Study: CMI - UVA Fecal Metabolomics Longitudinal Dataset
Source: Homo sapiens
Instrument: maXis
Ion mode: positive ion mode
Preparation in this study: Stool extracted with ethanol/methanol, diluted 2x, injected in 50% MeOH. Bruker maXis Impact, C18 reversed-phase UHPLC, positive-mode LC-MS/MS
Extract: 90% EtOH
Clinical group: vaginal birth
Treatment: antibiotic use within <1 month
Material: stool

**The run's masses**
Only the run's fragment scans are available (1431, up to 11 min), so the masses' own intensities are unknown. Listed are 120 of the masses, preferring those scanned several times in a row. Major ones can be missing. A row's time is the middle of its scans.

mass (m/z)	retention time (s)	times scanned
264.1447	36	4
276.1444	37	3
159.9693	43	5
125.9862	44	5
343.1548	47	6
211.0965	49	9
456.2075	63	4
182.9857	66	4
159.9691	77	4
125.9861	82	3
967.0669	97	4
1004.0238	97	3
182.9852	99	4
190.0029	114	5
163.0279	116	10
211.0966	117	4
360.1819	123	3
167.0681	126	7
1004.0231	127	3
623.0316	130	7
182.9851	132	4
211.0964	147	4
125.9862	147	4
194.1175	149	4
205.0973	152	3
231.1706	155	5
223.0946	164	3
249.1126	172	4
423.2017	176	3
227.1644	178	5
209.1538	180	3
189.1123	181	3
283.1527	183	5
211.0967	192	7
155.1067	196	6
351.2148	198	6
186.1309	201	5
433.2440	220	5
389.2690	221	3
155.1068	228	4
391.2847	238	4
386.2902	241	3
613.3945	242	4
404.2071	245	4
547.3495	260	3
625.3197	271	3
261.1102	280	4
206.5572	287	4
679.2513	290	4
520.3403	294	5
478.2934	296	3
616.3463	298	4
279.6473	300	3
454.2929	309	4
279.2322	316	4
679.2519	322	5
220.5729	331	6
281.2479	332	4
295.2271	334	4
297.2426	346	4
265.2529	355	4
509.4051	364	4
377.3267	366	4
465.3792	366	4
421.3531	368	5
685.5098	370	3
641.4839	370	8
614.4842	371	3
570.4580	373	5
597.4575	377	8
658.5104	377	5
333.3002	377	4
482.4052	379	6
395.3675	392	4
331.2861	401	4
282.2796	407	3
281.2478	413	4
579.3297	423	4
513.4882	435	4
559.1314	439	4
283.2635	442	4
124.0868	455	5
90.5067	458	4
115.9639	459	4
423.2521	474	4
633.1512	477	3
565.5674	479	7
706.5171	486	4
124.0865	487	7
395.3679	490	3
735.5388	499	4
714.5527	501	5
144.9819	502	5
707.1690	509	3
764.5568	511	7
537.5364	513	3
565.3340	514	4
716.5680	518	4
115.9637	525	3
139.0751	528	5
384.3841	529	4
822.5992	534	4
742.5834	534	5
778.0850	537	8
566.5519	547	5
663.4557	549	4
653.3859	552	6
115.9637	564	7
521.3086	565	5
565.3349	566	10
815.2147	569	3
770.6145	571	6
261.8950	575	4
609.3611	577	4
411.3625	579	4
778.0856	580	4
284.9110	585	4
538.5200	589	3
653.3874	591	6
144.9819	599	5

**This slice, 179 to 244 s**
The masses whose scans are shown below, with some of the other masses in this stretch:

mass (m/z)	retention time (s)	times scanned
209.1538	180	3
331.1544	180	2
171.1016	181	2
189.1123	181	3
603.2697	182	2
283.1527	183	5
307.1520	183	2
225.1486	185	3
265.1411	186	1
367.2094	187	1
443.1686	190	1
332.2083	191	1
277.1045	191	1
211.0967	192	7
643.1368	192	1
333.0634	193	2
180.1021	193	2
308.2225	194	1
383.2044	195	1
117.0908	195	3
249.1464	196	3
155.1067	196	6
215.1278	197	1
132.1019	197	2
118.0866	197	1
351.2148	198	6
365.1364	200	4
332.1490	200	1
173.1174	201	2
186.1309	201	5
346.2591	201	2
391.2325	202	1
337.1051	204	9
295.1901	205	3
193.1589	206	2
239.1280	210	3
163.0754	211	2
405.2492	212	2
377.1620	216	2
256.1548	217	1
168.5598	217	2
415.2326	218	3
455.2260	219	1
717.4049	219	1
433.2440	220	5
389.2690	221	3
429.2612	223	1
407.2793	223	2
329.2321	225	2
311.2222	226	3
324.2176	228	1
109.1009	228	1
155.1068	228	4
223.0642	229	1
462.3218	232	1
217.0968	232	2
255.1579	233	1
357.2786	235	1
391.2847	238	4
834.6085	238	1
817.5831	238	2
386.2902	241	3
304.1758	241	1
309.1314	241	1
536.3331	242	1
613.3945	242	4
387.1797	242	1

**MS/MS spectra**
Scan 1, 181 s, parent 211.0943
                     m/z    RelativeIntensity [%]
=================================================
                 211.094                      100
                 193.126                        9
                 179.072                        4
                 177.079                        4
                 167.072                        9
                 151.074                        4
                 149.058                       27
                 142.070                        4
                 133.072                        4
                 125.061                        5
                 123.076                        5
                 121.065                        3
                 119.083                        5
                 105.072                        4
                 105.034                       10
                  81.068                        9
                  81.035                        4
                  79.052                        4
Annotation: Tentative composition C9H16NaO4+.

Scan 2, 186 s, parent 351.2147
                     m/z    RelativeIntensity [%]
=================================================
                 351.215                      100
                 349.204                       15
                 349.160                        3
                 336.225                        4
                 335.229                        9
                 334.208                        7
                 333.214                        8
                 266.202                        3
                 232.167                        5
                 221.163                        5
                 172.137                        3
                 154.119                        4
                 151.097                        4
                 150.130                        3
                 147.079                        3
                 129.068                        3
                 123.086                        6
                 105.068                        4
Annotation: Tentative composition C18H32NaO5+. Another ion of the same compound would help confirm this.

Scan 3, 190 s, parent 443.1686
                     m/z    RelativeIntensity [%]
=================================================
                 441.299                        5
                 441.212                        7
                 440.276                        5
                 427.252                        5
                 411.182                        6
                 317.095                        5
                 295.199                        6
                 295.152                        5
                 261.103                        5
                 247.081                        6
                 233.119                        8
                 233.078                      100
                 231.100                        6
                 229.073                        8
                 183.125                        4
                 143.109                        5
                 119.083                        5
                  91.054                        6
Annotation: Tentative composition C22H28NaO8+.
Assigned peaks:
  247.081 C10H15O7+
  233.078 C11H14NaO4+
  231.100 C14H15O3+
  91.054 C7H7+

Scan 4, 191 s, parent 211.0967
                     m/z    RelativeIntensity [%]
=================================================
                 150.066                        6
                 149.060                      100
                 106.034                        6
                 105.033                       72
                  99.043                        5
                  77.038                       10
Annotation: [M+H]+ of C11H14O4, probably 2-(2-Hydroxyethoxy)ethyl benzoate, O=C(OCCOCCO)c1ccccc1. Likely class: Benzene and substituted derivatives.
Chance of each structure for C11H14O4 [M+H]+:
  2-(2-Hydroxyethoxy)ethyl benzoate, O=C(OCCOCCO)c1ccccc1 (0.74)
  none of these (0.26)
Assigned peaks:
  149.060 C9H9O2+ (*CCOC(=O)c1ccccc1)
  105.033 C7H5O+ benzoyl
  99.043 C5H7O2+
  77.038 C6H5+ phenyl

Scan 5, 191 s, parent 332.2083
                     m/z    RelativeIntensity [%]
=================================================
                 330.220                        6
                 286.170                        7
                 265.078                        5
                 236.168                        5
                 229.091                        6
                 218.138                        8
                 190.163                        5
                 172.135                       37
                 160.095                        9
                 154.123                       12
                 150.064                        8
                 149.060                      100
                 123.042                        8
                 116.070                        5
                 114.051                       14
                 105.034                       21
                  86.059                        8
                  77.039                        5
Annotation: Tentative composition C16H30NO6+. A better scan would help confirm this.
Assigned peaks:
  218.138 C10H20NO4+
  154.123 C9H16NO+
  149.060 C9H9O2+
  116.070 C5H10NO2+
  105.034 C7H5O+
  86.059 C4H8NO+
  77.039 C6H5+

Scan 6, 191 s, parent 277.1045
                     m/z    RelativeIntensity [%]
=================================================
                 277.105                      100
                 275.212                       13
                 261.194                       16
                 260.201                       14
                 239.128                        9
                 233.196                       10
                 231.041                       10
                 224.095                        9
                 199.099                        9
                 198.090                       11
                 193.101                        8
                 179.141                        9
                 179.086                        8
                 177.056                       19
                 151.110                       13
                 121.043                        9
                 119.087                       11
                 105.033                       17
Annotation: Tentative composition C13H18NaO5+. Another ion of the same compound would help confirm this.

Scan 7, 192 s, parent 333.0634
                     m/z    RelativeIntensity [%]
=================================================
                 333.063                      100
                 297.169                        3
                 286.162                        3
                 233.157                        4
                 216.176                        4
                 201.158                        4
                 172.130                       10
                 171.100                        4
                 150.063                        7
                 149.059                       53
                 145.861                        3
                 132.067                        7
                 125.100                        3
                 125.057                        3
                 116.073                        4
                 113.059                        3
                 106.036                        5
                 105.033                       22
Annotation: [M+Na]+ of C12H14N4O4S, probably Sulfadimethoxine, COc1cc(NS(=O)(=O)c2ccc(N)cc2)nc(OC)n1. Likely class: Benzene and substituted derivatives. Another ion of the same compound would help confirm this.
Assigned peaks:
  333.063 C12H14N4NaO4S+ precursor
  149.059 C9H9O2+
  125.057 C5H10NaO2+
  113.059 C6H9O2+
  105.033 C7H5O+

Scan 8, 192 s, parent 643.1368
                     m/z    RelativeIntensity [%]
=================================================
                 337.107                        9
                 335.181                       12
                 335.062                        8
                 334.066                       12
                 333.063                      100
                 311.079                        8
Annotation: Appears at about the same time as scan 7, and together they fit one molecule, C12H14N4O4S, as [M+Na]+ there and [2M+Na]+ here. So this ion is probably C24H28N8NaO8S2+.

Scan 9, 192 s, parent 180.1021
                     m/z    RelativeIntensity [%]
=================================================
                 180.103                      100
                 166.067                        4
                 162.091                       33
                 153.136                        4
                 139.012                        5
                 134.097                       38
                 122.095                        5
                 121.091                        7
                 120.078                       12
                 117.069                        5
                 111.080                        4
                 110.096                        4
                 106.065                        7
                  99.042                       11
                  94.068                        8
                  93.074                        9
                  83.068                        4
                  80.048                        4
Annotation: Likely formula C10H13NO2 ([M+H]+, ion C10H14NO2+).
Chance of each structure for C10H13NO2 [M+H]+:
  fusaric acid, CCCCc1ccc(C(=O)O)nc1 (0.07)
  3-(3,4-dimethyl-2-pyridinyl)propanoic acid, Cc1ccnc(CCC(=O)O)c1C (0.04)
  none of these (0.89)
Assigned peaks:
  180.103 C10H14NO2+ precursor
  162.091 C10H12NO+
  134.097 C9H12N+
  117.069 C9H9+
  111.080 C7H11O+
  110.096 C7H12N+
  106.065 C7H8N+

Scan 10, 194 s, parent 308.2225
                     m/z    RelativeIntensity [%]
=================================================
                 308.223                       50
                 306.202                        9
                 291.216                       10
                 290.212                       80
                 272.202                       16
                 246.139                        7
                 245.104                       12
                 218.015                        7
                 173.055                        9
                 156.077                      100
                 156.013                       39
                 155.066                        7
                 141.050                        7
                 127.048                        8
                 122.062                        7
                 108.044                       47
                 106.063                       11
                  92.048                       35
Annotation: Likely formula C18H29NO3 ([M+H]+, ion C18H30NO3+).

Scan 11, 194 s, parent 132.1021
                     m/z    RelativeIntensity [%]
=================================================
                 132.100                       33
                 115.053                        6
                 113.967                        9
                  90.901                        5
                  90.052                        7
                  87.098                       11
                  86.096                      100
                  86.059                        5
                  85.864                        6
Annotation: Tentatively Leucine, CC(C)CC(N)C(=O)O or a related isomer (C6H13NO2, [M+H]+). Likely class: Carboxylic acids and derivatives. A better scan would help confirm this.
Assigned peaks:
  86.096 C5H12N+
  86.059 C4H8NO+

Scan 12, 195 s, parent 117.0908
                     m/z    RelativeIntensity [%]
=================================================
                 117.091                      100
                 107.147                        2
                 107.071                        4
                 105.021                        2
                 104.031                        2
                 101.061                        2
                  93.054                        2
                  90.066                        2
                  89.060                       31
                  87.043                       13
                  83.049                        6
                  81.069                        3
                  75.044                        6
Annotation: Likely formula C6H12O2 ([M+H]+, ion C6H13O2+). A better scan would help confirm this.
Chance of each structure for C6H12O2 [M+H]+:
  Butyl acetate, CCCCOC(C)=O (0.40)
  2-ethylbutyric acid, CCC(CC)C(=O)O (0.08)
  ethyl butanoate, CCCC(=O)OCC (0.06)
  CCC(C)CC(=O)O (0.06)
  none of these (0.40)
Assigned peaks:
  117.091 C6H13O2+ precursor
  89.060 C4H9O2+
  87.043 C4H7O2+
  83.049 C5H7O+
  81.069 C6H9+
  75.044 C3H7O2+

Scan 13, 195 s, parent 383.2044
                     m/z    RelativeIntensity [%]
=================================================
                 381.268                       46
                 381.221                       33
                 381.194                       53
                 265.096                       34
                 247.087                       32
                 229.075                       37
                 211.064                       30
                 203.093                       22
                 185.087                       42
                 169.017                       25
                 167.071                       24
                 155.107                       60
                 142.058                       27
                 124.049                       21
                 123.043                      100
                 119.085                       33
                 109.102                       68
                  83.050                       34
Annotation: Tentative composition C16H27N6O5+. The call may need more than this one scan.
Chance of each structure for C16H26N6O5 [M+H]+:
  PyroGlu-Pro-Arg, NC(N)=NCCCC(NC(=O)C1CCCN1C(=O)C1CCC(=O)N1)C(=O)O (0.21)
  none of these (0.79)
Assigned peaks:
  265.096 C14H11N5O+•
  203.093 C10H11N4O+
  155.107 C9H15O2+
  123.043 C7H7O2+
  119.085 C9H11+
  109.102 C8H13+
  83.050 C5H7O+

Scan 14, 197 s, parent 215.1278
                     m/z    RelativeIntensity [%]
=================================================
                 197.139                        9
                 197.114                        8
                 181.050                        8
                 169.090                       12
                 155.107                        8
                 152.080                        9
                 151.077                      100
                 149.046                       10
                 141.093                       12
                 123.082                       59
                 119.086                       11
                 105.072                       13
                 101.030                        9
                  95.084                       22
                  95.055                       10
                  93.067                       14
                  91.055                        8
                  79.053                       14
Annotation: Tentative composition C11H19O4+. Much of the strong signal is not assigned to this ion.

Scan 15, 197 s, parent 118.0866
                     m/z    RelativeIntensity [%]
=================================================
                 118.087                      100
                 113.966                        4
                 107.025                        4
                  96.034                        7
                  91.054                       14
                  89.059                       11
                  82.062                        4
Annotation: Ion formula C5H12NO2+; adduct and structure open. A better scan would help confirm this.

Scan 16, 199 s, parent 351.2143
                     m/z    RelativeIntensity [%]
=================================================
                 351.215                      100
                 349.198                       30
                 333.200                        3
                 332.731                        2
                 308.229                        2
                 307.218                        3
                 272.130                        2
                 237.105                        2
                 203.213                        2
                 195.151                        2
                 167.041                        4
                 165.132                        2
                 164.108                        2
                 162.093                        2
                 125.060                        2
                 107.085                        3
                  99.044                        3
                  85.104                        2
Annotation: Tentative composition C18H32NaO5+. A better scan would help confirm this.

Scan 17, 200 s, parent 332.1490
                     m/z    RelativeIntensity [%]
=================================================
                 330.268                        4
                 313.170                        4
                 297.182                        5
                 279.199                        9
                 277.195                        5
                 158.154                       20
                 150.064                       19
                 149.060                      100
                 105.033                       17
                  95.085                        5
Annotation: Tentative composition C18H22NO5+.
Assigned peaks:
  149.060 C9H9O2+
  105.033 C7H5O+
  95.085 C7H11+

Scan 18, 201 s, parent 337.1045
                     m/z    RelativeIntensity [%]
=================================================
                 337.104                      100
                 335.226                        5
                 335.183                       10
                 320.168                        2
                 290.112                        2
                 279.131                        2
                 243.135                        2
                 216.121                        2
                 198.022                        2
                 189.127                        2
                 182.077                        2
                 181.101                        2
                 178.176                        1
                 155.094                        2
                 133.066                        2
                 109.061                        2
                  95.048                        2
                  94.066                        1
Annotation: Tentative composition C18H18NaO5+.

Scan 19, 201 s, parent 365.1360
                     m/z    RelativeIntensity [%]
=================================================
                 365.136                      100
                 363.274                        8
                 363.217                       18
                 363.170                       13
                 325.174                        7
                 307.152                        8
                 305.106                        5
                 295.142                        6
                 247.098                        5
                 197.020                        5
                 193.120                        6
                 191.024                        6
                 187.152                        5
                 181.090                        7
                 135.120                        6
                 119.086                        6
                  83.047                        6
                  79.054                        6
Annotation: Tentative composition C20H22NaO5+.

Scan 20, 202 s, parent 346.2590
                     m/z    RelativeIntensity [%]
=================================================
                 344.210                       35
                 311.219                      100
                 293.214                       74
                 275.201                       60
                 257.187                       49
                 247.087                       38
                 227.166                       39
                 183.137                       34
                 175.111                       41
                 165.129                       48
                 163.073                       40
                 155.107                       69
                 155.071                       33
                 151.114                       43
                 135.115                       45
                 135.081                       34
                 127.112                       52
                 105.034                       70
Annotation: Ion formula C18H36NO5+; adduct and structure open. A better scan would help confirm this.

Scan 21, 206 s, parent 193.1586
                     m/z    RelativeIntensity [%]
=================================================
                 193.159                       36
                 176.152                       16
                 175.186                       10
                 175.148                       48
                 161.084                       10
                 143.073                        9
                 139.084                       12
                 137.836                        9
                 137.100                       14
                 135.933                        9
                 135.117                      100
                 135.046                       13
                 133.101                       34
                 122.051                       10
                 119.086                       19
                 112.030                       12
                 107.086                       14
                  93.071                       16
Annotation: Ion formula C13H21O+; adduct and structure open.
Chance of each structure for C13H20O [M+H]+:
  Ionone, CC(=O)C=CC1C(C)=CCCC1(C)C (0.25)
  beta-ionone, CC(=O)C=CC1=C(C)CCCC1(C)C (0.13)
  Cycloionone, CC1=CC=C2C(C)(C)CCCC2(C)O1 (0.07)
  CC(=O)CCC1=C(C)C=CCC1(C)C (0.03)
  none of these (0.52)
Assigned peaks:
  193.159 C13H21O+ precursor
  175.148 C13H19+
  135.117 C10H15+
  133.101 C10H13+
  119.086 C9H11+
  107.086 C8H11+

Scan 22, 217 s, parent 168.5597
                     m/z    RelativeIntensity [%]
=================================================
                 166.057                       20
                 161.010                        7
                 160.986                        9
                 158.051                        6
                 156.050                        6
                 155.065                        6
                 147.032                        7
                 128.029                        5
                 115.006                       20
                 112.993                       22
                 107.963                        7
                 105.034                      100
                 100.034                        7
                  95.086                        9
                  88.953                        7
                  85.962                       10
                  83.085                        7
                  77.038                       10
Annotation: Not annotated.

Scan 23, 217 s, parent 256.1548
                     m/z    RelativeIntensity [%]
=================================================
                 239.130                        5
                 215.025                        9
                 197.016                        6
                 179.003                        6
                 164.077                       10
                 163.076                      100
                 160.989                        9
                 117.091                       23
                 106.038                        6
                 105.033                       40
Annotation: Ion formula C13H22NO4+; adduct and structure open. Another ion of the same compound would help confirm this.

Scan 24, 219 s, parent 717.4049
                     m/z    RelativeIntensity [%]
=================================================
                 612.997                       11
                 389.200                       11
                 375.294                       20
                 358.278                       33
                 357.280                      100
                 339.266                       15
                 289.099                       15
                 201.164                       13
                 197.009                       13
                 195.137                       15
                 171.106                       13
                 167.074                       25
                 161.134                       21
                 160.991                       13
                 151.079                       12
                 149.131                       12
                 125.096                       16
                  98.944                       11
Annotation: Small ions: 125.096 C8H13O+.

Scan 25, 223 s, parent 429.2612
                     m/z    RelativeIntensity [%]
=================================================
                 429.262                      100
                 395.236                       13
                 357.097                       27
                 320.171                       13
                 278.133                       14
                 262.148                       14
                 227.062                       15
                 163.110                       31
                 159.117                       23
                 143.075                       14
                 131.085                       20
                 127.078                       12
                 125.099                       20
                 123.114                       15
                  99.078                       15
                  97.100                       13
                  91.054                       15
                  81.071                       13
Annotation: Ion formula C24H38NaO5+; adduct and structure open. Another ion of the same compound would help confirm this.

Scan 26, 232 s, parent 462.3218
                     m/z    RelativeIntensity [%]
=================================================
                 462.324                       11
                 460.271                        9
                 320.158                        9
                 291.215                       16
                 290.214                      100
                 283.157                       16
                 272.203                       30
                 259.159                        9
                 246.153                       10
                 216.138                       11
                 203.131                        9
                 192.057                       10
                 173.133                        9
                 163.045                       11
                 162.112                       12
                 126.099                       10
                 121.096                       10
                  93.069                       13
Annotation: Tentative composition C27H44NO5+.

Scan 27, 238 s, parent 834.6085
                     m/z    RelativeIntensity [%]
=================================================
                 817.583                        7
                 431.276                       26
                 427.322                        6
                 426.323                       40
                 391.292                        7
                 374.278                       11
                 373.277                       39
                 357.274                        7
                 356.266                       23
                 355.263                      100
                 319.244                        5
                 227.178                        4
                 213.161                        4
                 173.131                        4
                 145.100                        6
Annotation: Ion formula C48H84NO10+; adduct and structure open. Likely class: Steroids and steroid derivatives.
Assigned peaks:
  817.583 C48H81O10+
  373.277 C27H35N+•
  355.263 C24H35O2+
  227.178 C17H23+
  145.100 C11H13+

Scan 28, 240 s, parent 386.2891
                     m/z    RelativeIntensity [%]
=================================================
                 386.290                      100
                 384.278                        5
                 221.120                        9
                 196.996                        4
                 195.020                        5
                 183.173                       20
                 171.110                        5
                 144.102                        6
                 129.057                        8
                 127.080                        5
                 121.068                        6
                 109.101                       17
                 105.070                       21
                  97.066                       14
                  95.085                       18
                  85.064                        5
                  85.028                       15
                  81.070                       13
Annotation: Fragments are those of a acylcarnitine. Mass fits CAR 14:1;O, C21H39NO5, as [M+H]+. Only the carbons, unsaturation and extra oxygens of the chain are known.
Assigned peaks:
  386.290 C21H40NO5+ precursor
  144.102 C7H14NO2+
  129.057 C9H7N+•
  109.101 C8H13+
  105.070 C8H9+
  95.085 C7H11+
  85.064 C5H9O+
  85.028 C4H5O2+
  81.070 C6H9+

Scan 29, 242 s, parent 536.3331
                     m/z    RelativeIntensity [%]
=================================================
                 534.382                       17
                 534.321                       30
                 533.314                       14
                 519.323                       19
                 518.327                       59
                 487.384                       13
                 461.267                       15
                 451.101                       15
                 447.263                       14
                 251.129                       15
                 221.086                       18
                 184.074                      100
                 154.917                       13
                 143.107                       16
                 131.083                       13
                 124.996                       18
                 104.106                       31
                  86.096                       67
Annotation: Small ions: 86.096 C5H12N+.

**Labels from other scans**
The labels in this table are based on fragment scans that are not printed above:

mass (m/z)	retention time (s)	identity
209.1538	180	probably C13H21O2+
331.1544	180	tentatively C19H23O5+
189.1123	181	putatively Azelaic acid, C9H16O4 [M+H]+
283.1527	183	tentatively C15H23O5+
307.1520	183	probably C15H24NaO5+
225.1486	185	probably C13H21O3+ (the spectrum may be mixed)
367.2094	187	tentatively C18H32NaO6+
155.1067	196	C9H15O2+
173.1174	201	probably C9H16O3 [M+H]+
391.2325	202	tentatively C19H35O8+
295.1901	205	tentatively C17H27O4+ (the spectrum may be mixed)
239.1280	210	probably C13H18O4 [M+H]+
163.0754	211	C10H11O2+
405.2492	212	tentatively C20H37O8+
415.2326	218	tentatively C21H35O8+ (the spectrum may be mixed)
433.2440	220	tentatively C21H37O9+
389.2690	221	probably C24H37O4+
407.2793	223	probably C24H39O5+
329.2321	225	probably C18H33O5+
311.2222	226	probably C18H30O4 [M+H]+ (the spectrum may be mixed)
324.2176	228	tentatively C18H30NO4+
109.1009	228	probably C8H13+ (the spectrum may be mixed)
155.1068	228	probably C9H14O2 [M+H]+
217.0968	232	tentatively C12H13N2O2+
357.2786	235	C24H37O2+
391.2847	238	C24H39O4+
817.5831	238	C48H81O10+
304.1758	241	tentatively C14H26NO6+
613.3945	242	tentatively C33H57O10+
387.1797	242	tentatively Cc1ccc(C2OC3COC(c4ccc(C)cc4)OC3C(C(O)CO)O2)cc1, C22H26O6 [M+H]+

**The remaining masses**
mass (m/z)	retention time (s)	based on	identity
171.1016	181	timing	probably [M+H-H2O]+ of the molecule that gives 189.1123 (putatively Azelaic acid)
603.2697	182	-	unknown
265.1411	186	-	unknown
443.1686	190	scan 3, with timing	probably [2M+Na]+ of the molecule that gives 211.0967 (likely 2-(2-Hydroxyethoxy)ethyl benzoate), usually a lab contaminant
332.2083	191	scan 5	tentatively C16H30NO6+
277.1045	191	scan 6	tentatively C13H18NaO5+
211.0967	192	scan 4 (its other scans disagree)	likely 2-(2-Hydroxyethoxy)ethyl benzoate, C11H14O4 [M+H]+, usually a lab contaminant
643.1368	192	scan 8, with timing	probably [2M+Na]+ of the molecule that gives 333.0634 (likely Sulfadimethoxine), often an added standard
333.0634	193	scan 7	likely Sulfadimethoxine, C12H14N4O4S [M+Na]+, often an added standard
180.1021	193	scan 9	probably C10H13NO2 [M+H]+
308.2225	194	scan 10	probably C18H29NO3 [M+H]+
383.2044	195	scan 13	tentatively C16H27N6O5+
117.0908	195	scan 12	probably C6H12O2 [M+H]+
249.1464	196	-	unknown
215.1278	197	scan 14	tentatively C11H19O4+ (the spectrum may be mixed)
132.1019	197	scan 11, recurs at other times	tentatively Leucine or an isomer, C6H13NO2 [M+H]+ (perhaps background, or a peak's tail)
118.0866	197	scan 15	probably C5H12NO2+
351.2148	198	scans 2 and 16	tentatively C18H32NaO5+
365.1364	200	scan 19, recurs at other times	tentatively C20H22NaO5+ (perhaps background, or a peak's tail)
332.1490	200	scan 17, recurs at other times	tentatively C18H22NO5+ (perhaps background, or a peak's tail)
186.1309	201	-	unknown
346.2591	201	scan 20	probably C18H36NO5+
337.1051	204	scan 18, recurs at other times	tentatively C18H18NaO5+ (perhaps background, or a peak's tail)
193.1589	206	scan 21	C13H21O+
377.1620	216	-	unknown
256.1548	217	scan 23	probably C13H22NO4+
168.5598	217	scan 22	unknown
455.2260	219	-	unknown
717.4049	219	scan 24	unknown
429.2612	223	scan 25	probably C24H38NaO5+
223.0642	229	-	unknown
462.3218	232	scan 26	tentatively C27H44NO5+
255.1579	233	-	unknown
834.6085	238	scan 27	C48H84NO10+
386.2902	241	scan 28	CAR 14:1;O, C21H39NO5 [M+H]+
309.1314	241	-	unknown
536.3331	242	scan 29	unknown

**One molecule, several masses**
- At 181 s, 2 masses probably come from one molecule, putatively Azelaic acid (C9H16O4): 189.1123 [M+H]+ and 171.1016 [M+H-H2O]+.
- At 192 s, 2 masses probably come from one molecule, likely 2-(2-Hydroxyethoxy)ethyl benzoate (C11H14O4), usually a lab contaminant: 211.0967 [M+H]+ and 443.1686 [2M+Na]+.
- At 193 s, 2 masses probably come from one molecule, likely Sulfadimethoxine (C12H14N4O4S), often an added standard: 333.0634 [M+Na]+ and 643.1368 [2M+Na]+.